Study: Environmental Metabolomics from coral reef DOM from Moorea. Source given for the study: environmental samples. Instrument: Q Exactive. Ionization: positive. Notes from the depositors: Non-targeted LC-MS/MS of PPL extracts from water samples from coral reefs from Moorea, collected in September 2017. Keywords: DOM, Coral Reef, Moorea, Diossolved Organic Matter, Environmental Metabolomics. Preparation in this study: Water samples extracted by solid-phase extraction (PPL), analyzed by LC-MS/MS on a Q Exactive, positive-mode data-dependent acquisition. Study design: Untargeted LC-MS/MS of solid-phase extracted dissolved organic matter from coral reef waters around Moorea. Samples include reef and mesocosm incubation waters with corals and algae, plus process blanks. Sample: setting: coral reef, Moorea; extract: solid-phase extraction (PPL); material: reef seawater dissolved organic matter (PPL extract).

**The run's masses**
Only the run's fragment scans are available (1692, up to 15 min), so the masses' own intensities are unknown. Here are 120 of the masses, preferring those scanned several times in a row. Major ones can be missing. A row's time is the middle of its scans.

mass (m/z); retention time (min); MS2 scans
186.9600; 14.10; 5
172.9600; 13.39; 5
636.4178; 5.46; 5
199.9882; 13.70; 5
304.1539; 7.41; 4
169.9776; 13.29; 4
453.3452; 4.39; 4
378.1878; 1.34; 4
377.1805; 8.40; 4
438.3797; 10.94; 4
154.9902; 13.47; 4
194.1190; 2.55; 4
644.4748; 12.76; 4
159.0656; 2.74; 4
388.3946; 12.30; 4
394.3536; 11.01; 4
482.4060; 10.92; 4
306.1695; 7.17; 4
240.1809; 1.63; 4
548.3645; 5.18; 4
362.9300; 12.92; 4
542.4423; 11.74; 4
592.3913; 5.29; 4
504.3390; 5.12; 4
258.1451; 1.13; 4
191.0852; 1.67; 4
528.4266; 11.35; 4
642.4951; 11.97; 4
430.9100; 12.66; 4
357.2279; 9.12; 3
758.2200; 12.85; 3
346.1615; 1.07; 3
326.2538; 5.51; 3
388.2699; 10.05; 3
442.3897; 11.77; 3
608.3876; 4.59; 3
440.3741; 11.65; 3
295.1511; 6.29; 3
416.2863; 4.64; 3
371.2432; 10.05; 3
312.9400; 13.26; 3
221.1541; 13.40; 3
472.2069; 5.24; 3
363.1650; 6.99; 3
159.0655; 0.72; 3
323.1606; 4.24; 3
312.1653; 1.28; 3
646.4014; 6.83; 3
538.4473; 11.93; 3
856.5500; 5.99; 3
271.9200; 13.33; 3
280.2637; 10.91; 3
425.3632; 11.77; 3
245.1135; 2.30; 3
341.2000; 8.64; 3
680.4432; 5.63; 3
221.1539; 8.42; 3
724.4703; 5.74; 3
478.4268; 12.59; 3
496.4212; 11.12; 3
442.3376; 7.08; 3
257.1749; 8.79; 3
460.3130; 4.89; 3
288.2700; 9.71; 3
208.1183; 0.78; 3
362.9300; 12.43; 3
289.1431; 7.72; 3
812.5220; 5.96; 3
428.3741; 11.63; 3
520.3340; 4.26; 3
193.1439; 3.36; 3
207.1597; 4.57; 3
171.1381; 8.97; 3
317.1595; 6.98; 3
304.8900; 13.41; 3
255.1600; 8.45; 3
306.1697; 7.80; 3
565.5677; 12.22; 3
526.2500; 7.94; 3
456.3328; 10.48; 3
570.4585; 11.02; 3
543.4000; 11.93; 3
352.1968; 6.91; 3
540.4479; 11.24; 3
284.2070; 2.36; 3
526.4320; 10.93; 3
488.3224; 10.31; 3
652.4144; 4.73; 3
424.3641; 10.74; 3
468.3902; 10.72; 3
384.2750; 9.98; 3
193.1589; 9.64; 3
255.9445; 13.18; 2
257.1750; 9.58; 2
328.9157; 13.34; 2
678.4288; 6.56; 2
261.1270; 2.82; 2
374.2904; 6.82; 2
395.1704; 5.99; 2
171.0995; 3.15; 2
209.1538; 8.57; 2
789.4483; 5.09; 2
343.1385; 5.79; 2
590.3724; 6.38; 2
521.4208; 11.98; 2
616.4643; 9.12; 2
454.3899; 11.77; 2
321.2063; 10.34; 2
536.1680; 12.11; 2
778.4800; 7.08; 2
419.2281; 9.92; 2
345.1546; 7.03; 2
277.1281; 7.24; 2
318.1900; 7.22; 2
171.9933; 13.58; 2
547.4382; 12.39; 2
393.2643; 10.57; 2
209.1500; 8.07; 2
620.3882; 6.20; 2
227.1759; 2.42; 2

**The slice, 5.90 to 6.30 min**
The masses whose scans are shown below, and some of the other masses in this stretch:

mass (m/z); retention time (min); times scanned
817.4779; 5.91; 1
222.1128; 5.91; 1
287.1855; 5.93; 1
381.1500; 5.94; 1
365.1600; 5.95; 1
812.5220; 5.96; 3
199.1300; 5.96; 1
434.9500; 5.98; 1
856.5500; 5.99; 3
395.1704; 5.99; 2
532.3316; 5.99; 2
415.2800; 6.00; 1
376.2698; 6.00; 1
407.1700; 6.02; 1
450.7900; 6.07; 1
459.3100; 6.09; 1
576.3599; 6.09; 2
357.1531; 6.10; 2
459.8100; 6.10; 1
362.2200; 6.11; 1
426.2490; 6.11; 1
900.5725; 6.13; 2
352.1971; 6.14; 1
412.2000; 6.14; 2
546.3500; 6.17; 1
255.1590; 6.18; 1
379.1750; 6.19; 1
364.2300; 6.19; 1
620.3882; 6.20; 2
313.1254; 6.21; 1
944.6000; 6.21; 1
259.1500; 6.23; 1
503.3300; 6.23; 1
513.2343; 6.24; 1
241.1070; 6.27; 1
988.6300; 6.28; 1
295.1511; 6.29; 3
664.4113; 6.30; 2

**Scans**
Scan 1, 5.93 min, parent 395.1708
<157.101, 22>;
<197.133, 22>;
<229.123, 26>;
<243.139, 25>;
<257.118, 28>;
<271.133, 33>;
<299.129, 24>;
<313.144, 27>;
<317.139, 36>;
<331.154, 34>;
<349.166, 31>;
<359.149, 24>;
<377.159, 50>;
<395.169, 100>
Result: C20H27O8+; most likely C20H26O8 as [M+H]+. No structure assigned.
Assigned peaks: 395.169 = C20H27O8+ (precursor) | 377.159 = C20H25O7+ (H2O lost) | 359.149 = C20H23O6+ (2 H2O lost) | 349.166 = C19H25O6+ (CH2O2 lost) | 331.154 = C19H23O5+ (CH2O2 + H2O lost) | 317.139 = C18H21O5+ (C2H6O3 lost) | 313.144 = C19H21O4+ | 299.129 = C18H19O4+ | 271.133 = C17H19O3+ | 257.118 = C16H17O3+ | 243.139 = C16H19O2+ | 229.123 = C15H17O2+ | 197.133 = C15H17+ | 157.101 = C12H13+

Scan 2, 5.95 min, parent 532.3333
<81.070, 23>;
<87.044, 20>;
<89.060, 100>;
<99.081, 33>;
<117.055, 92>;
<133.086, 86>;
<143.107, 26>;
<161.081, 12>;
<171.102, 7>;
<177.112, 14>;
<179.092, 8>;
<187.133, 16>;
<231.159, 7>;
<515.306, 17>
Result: C23H50NO12+; most likely C23H46O12 as [M+NH4]+. No structure assigned.
Assigned peaks: 515.306 = C23H47O12+ (NH3 lost) | 231.159 = C12H23O4+ | 187.133 = C10H19O3+ | 179.092 = C7H15O5+ | 177.112 = C8H17O4+ | 171.102 = C9H15O3+ | 161.081 = C7H13O4+ | 143.107 = C8H15O2+ | 133.086 = C6H13O3+ | 117.055 = C5H9O3+ | 99.081 = C6H11O+ | 89.060 = C4H9O2+ | 87.044 = C4H7O2+ | 81.070 = C6H9+

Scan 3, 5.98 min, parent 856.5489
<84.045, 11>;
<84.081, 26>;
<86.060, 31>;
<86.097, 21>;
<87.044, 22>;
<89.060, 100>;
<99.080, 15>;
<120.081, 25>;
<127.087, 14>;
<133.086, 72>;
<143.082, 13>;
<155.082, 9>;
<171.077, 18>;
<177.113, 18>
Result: Fragments with one fitting formula: 143.082 C6H11N2O2+, 120.081 C8H10N+, 89.060 C4H9O2+, 87.044 C4H7O2+, 86.097 C5H12N+, 86.060 C4H8NO+, 84.081 C5H10N+, 84.045 C4H6NO+. Commonly read as 120.081 (phenylalanine immonium), 89.060 (polyethylene glycol unit), 86.097 (leucine or isoleucine immonium), though other structures fit.

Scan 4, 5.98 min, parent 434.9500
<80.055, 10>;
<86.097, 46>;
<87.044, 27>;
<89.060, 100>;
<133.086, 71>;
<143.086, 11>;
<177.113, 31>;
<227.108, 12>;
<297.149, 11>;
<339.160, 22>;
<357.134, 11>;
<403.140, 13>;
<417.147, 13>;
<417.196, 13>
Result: Fragments with one fitting formula: 143.086 C11H11+, 89.060 C4H9O2+, 87.044 C4H7O2+, 86.097 C5H12N+. Commonly read as 89.060 (polyethylene glycol unit), 86.097 (leucine or isoleucine immonium), though other structures fit.

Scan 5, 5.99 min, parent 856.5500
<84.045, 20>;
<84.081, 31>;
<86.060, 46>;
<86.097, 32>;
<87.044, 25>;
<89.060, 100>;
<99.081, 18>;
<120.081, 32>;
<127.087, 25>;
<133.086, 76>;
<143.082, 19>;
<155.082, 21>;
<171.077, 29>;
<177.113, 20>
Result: Fragments with one fitting formula: 143.082 C6H11N2O2+, 120.081 C8H10N+, 89.060 C4H9O2+, 87.044 C4H7O2+, 86.097 C5H12N+, 86.060 C4H8NO+, 84.081 C5H10N+, 84.045 C4H6NO+. Commonly read as 120.081 (phenylalanine immonium), 89.060 (polyethylene glycol unit), 86.097 (leucine or isoleucine immonium), though other structures fit.

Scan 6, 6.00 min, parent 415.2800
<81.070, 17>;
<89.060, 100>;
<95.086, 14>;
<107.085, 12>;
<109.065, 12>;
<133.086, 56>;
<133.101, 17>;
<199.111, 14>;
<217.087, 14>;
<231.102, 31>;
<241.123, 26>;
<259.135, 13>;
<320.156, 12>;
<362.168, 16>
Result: Ranked ion formulas (unconfirmed): C21H39N2O6+ 0.10. Fragments with one fitting formula: 133.101 C10H13+, 107.085 C8H11+, 95.086 C7H11+, 89.060 C4H9O2+, 81.070 C6H9+. Commonly read as 89.060 (polyethylene glycol unit), though other structures fit.

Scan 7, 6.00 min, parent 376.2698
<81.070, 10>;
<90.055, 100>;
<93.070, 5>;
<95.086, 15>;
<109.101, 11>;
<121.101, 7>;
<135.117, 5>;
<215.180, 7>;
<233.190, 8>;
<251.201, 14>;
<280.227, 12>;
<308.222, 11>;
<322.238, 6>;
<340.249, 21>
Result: C19H38NO6+; most likely C19H37NO6 as [M+H]+. No structure assigned.
Assigned peaks: 340.249 = C19H34NO4+ (2 H2O lost) | 322.238 = C19H32NO3+ (3 H2O lost) | 308.222 = C18H30NO3+ | 280.227 = C17H30NO2+ | 251.201 = C16H27O2+ | 233.190 = C16H25O+ | 215.180 = C16H23+ | 135.117 = C10H15+ | 121.101 = C9H13+ | 109.101 = C8H13+ | 95.086 = C7H11+ | 93.070 = C7H9+ | 90.055 = C3H8NO2+ | 81.070 = C6H9+

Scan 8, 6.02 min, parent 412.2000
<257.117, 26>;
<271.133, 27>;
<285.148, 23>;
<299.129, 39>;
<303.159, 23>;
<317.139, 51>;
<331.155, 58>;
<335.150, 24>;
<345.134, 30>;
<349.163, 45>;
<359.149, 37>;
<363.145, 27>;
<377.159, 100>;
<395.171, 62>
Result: C20H30NO8+; most likely C20H26O8 as [M+NH4]+. No structure assigned.
Assigned peaks: 395.171 = C20H27O8+ (NH3 lost) | 377.159 = C20H25O7+ (H2O + NH3 lost) | 363.145 = C19H23O7+ | 359.149 = C20H23O6+ (2 H2O + NH3 lost) | 349.163 = C19H25O6+ (CH5NO2 lost) | 345.134 = C19H21O6+ | 335.150 = C18H23O6+ (C2H7NO2 lost) | 331.155 = C19H23O5+ | 317.139 = C18H21O5+ | 303.159 = C18H23O4+ | 299.129 = C18H19O4+ | 285.148 = C18H21O3+ | 271.133 = C17H19O3+

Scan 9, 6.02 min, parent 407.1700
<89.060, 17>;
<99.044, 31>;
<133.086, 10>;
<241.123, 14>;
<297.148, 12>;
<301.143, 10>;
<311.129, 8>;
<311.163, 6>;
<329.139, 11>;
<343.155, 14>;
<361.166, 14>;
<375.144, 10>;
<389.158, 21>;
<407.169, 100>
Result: C21H27O8+; most likely C21H26O8 as [M+H]+. No structure assigned.
Assigned peaks: 407.169 = C21H27O8+ (precursor) | 389.158 = C21H25O7+ (H2O lost) | 375.144 = C20H23O7+ (CH4O lost) | 361.166 = C20H25O6+ (CH2O2 lost) | 343.155 = C20H23O5+ (CH2O2 + H2O lost) | 329.139 = C19H21O5+ (C2H6O3 lost) | 311.163 = C20H23O3+ (CH4O5 lost) | 311.129 = C19H19O4+ | 301.143 = C18H21O4+ | 297.148 = C19H21O3+ | 241.123 = C16H17O2+ | 133.086 = C6H13O3+ | 99.044 = C5H7O2+ | 89.060 = C4H9O2+

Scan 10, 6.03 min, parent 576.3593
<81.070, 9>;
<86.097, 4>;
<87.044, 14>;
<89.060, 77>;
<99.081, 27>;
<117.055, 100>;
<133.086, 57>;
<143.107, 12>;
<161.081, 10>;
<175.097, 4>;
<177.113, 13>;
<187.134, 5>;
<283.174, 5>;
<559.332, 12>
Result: C25H54NO13+; most likely C25H50O13 as [M+NH4]+. No structure assigned.
Assigned peaks: 559.332 = C25H51O13+ (NH3 lost) | 283.174 = C12H27O7+ | 187.134 = C10H19O3+ | 177.113 = C8H17O4+ | 161.081 = C7H13O4+ | 143.107 = C8H15O2+ | 133.086 = C6H13O3+ | 117.055 = C5H9O3+ | 99.081 = C6H11O+ | 89.060 = C4H9O2+ | 87.044 = C4H7O2+ | 81.070 = C6H9+

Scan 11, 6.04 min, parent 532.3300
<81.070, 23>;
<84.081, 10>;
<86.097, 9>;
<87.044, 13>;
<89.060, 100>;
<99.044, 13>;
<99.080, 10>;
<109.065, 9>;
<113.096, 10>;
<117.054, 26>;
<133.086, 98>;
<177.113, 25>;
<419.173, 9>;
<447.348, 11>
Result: C23H50NO12+; most likely C23H46O12 as [M+NH4]+. No structure assigned.
Assigned peaks: 177.113 = C8H17O4+ | 133.086 = C6H13O3+ | 117.054 = C5H9O3+ | 113.096 = C7H13O+ | 109.065 = C7H9O+ | 99.080 = C6H11O+ | 99.044 = C5H7O2+ | 89.060 = C4H9O2+ | 87.044 = C4H7O2+ | 81.070 = C6H9+

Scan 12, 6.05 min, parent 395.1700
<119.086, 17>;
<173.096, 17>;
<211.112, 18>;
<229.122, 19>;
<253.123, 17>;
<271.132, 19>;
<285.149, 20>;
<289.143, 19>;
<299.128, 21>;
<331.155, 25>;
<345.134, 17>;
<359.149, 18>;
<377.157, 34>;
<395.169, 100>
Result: C20H27O8+; most likely C20H26O8 as [M+H]+. No structure assigned.
Assigned peaks: 395.169 = C20H27O8+ (precursor) | 359.149 = C20H23O6+ (2 H2O lost) | 345.134 = C19H21O6+ | 331.155 = C19H23O5+ (CH2O2 + H2O lost) | 299.128 = C18H19O4+ | 289.143 = C17H21O4+ | 285.149 = C18H21O3+ | 271.132 = C17H19O3+ | 253.123 = C17H17O2+ | 229.122 = C15H17O2+ | 211.112 = C15H15O+ | 173.096 = C12H13O+ | 119.086 = C9H11+

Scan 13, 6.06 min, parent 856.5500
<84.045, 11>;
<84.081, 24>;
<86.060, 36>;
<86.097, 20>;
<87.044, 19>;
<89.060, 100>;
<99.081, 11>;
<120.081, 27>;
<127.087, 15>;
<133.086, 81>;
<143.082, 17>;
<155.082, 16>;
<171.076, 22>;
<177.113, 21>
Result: Fragments with one fitting formula: 171.076 C7H11N2O3+, 120.081 C8H10N+, 89.060 C4H9O2+, 87.044 C4H7O2+, 86.097 C5H12N+, 86.060 C4H8NO+, 84.081 C5H10N+, 84.045 C4H6NO+. Commonly read as 120.081 (phenylalanine immonium), 89.060 (polyethylene glycol unit), 86.097 (leucine or isoleucine immonium), though other structures fit.

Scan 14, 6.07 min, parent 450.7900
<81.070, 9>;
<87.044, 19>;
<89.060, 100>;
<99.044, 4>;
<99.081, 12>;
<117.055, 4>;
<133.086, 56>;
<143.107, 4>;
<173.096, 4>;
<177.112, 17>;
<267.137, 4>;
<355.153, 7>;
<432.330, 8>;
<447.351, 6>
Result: Fragments with one fitting formula: 89.060 C4H9O2+, 87.044 C4H7O2+, 81.070 C6H9+. Commonly read as 89.060 (polyethylene glycol unit), though other structures fit.

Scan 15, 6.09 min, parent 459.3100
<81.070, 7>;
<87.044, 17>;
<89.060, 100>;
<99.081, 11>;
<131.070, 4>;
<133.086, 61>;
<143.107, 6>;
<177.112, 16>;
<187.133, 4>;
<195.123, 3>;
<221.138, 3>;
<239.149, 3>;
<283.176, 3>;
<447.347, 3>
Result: Fragments with one fitting formula: 89.060 C4H9O2+, 87.044 C4H7O2+, 81.070 C6H9+. Commonly read as 89.060 (polyethylene glycol unit), though other structures fit.

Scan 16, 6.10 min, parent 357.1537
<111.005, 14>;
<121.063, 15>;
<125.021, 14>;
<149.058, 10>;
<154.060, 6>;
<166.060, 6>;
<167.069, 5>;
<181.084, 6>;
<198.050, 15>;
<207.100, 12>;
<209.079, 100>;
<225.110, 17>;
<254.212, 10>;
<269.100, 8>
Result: Ranked ion formulas (unconfirmed): C15H26NaO8+ 0.11. Neutral losses: C5H8O4 to 225.110.

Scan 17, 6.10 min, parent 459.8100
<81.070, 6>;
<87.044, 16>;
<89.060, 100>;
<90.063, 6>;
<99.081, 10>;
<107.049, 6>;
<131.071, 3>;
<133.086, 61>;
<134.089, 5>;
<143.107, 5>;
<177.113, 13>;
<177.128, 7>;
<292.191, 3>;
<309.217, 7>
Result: Fragments with one fitting formula: 89.060 C4H9O2+, 87.044 C4H7O2+, 81.070 C6H9+. Commonly read as 89.060 (polyethylene glycol unit), though other structures fit.

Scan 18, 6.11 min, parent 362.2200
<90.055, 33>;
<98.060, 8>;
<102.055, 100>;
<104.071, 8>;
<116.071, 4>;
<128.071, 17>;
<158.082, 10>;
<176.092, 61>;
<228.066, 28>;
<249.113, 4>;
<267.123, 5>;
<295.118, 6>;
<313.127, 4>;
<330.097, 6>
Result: Tentative composition C17H32NO7+.
Assigned peaks: 267.123 = C14H19O5+ | 249.113 = C14H17O4+ | 176.092 = C7H14NO4+ | 158.082 = C7H12NO3+ | 128.071 = C6H10NO2+ | 116.071 = C5H10NO2+ | 104.071 = C4H10NO2+ | 102.055 = C4H8NO2+ | 98.060 = C5H8NO+ | 90.055 = C3H8NO2+

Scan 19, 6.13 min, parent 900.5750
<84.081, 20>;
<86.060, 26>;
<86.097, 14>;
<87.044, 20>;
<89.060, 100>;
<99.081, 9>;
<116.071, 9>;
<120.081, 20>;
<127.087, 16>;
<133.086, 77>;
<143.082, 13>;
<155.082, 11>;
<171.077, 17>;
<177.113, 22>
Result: Fragments with one fitting formula: 171.077 C7H11N2O3+, 120.081 C8H10N+, 116.071 C5H10NO2+, 89.060 C4H9O2+, 87.044 C4H7O2+, 86.097 C5H12N+, 86.060 C4H8NO+, 84.081 C5H10N+. Commonly read as 120.081 (phenylalanine immonium), 89.060 (polyethylene glycol unit), 84.081 (lysine or pipecolate immonium), though other structures fit.

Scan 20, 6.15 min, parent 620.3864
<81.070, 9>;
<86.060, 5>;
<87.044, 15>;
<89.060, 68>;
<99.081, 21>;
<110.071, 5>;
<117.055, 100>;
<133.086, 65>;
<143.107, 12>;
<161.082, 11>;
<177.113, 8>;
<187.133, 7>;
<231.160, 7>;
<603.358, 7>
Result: C27H58NO14+; most likely C27H54O14 as [M+NH4]+. No structure assigned.
Assigned peaks: 603.358 = C27H55O14+ (NH3 lost) | 231.160 = C12H23O4+ | 187.133 = C10H19O3+ | 177.113 = C8H17O4+ | 161.082 = C7H13O4+ | 143.107 = C8H15O2+ | 133.086 = C6H13O3+ | 117.055 = C5H9O3+ | 99.081 = C6H11O+ | 89.060 = C4H9O2+ | 87.044 = C4H7O2+ | 81.070 = C6H9+

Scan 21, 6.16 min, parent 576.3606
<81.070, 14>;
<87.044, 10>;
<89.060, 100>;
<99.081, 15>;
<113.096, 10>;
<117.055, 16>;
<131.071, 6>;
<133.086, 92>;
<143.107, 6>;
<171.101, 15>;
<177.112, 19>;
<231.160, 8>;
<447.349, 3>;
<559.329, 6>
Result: C25H54NO13+; most likely C25H50O13 as [M+NH4]+. No structure assigned.
Assigned peaks: 231.160 = C12H23O4+ | 177.112 = C8H17O4+ | 171.101 = C9H15O3+ | 143.107 = C8H15O2+ | 133.086 = C6H13O3+ | 131.071 = C6H11O3+ | 117.055 = C5H9O3+ | 113.096 = C7H13O+ | 99.081 = C6H11O+ | 89.060 = C4H9O2+ | 87.044 = C4H7O2+ | 81.070 = C6H9+

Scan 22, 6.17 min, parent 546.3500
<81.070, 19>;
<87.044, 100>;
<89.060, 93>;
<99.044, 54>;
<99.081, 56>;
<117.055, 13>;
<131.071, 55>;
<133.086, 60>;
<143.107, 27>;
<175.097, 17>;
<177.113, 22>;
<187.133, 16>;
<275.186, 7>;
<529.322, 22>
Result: C24H52NO12+; most likely C24H48O12 as [M+NH4]+. No structure assigned.
Assigned peaks: 529.322 = C24H49O12+ (NH3 lost) | 275.186 = C14H27O5+ | 187.133 = C10H19O3+ | 177.113 = C8H17O4+ | 175.097 = C8H15O4+ | 143.107 = C8H15O2+ | 133.086 = C6H13O3+ | 131.071 = C6H11O3+ | 117.055 = C5H9O3+ | 99.081 = C6H11O+ | 99.044 = C5H7O2+ | 89.060 = C4H9O2+ | 87.044 = C4H7O2+ | 81.070 = C6H9+

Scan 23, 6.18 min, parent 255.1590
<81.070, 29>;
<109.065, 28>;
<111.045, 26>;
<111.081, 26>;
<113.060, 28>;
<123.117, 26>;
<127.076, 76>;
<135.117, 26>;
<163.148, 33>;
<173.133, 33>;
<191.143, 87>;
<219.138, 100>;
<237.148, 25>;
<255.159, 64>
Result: C14H23O4+; most likely C14H22O4 as [M+H]+. No structure assigned.
Assigned peaks: 255.159 = C14H23O4+ (precursor) | 237.148 = C14H21O3+ (H2O lost) | 219.138 = C14H19O2+ (2 H2O lost) | 191.143 = C13H19O+ (CH2O2 + H2O lost) | 173.133 = C13H17+ | 163.148 = C12H19+ (C2H4O4 lost) | 135.117 = C10H15+ | 127.076 = C7H11O2+ | 123.117 = C9H15+ | 113.060 = C6H9O2+ | 111.081 = C7H11O+ | 111.045 = C6H7O2+ | 109.065 = C7H9O+ | 81.070 = C6H9+

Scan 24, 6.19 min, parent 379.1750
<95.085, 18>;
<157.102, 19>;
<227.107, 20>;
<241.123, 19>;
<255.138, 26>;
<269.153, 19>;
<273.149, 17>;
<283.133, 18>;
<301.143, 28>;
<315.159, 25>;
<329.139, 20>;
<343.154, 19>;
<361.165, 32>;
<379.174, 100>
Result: C20H27O7+; most likely C20H26O7 as [M+H]+. No structure assigned.
Assigned peaks: 379.174 = C20H27O7+ (precursor) | 361.165 = C20H25O6+ (H2O lost) | 343.154 = C20H23O5+ (2 H2O lost) | 329.139 = C19H21O5+ | 315.159 = C19H23O4+ (CH2O2 + H2O lost) | 301.143 = C18H21O4+ (C2H6O3 lost) | 283.133 = C18H19O3+ | 273.149 = C17H21O3+ | 269.153 = C18H21O2+ | 255.138 = C17H19O2+ | 241.123 = C16H17O2+ | 227.107 = C15H15O2+ | 157.102 = C12H13+ | 95.085 = C7H11+

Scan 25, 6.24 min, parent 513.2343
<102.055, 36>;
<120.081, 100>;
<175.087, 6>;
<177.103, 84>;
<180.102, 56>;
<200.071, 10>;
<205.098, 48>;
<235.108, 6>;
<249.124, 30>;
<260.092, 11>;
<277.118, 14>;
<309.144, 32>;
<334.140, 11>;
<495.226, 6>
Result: C26H33N4O7+; most likely C26H32N4O7 as [M+H]+. No structure assigned.
Assigned peaks: 495.226 = C26H31N4O6+ (H2O lost) | 334.140 = C16H20N3O5+ | 309.144 = C15H21N2O5+ | 277.118 = C14H17N2O4+ | 260.092 = C14H14NO4+ | 249.124 = C13H17N2O3+ | 235.108 = C12H15N2O3+ | 205.098 = C11H13N2O2+ | 200.071 = C12H10NO2+ | 180.102 = C10H14NO2+ | 177.103 = C10H13N2O+ | 175.087 = C10H11N2O+ | 120.081 = C8H10N+ | 102.055 = C4H8NO2+

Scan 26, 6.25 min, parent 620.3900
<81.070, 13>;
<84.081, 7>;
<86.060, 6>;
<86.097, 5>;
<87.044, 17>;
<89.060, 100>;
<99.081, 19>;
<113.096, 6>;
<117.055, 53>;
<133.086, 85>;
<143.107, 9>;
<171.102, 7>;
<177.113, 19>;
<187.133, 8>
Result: C27H58NO14+; most likely C27H54O14 as [M+NH4]+. No structure assigned.
Assigned peaks: 187.133 = C10H19O3+ | 177.113 = C8H17O4+ | 171.102 = C9H15O3+ | 143.107 = C8H15O2+ | 133.086 = C6H13O3+ | 117.055 = C5H9O3+ | 113.096 = C7H13O+ | 99.081 = C6H11O+ | 89.060 = C4H9O2+ | 87.044 = C4H7O2+ | 81.070 = C6H9+

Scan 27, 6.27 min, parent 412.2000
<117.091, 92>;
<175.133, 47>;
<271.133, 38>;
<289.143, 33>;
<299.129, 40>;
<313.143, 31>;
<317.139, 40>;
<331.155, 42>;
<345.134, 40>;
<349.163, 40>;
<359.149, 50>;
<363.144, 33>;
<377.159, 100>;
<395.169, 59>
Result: No confident match or formula.

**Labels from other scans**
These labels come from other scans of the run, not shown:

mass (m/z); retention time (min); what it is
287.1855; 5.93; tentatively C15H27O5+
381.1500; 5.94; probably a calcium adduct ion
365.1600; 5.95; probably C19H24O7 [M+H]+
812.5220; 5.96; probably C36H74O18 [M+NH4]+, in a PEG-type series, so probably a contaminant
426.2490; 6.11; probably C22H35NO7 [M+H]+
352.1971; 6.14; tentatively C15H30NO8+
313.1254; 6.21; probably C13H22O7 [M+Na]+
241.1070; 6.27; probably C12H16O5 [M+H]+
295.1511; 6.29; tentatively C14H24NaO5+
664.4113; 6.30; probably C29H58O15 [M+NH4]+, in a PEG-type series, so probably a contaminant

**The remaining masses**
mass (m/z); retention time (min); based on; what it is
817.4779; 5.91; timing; probably [M+Na]+ of the molecule that gives 812.5220 (C36H74O18), in a PEG-type series, so probably a contaminant
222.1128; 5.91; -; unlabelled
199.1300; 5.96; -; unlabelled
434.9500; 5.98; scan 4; unlabelled
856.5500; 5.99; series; likely an ethoxylated polymer, in a series 44.026 Da apart in neutral mass
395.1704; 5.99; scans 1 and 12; probably C20H26O8 [M+H]+
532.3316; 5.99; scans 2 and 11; probably C23H46O12 [M+NH4]+, in a PEG-type series, so probably a contaminant
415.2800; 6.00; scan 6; unlabelled
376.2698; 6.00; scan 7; probably C19H37NO6 [M+H]+
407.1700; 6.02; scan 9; probably C21H26O8 [M+H]+
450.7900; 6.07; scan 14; unlabelled
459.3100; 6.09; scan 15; unlabelled
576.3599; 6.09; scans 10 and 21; probably C25H50O13 [M+NH4]+, in a PEG-type series, so probably a contaminant
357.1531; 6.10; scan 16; unlabelled
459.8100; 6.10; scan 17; unlabelled
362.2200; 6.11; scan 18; tentatively C17H32NO7+
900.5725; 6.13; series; likely an ethoxylated polymer, in a series 44.026 Da apart in neutral mass
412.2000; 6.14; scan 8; probably C20H26O8 [M+NH4]+
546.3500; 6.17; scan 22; probably C24H48O12 [M+NH4]+, in a PEG-type series, so probably a contaminant
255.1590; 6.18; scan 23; probably C14H22O4 [M+H]+
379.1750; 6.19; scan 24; probably C20H26O7 [M+H]+
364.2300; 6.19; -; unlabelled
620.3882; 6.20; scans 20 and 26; probably C27H54O14 [M+NH4]+, in a PEG-type series, so probably a contaminant
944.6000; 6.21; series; likely an ethoxylated polymer, in a series 44.026 Da apart in neutral mass
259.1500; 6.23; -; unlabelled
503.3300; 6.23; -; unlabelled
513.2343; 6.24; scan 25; probably C26H32N4O7 [M+H]+
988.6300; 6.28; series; likely an ethoxylated polymer, in a series 44.026 Da apart in neutral mass

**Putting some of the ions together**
- At 5.96 min, 2 masses probably come from one molecule, C36H74O18, in a PEG-type series, so probably a contaminant: 812.5220 [M+NH4]+ and 817.4779 [M+Na]+.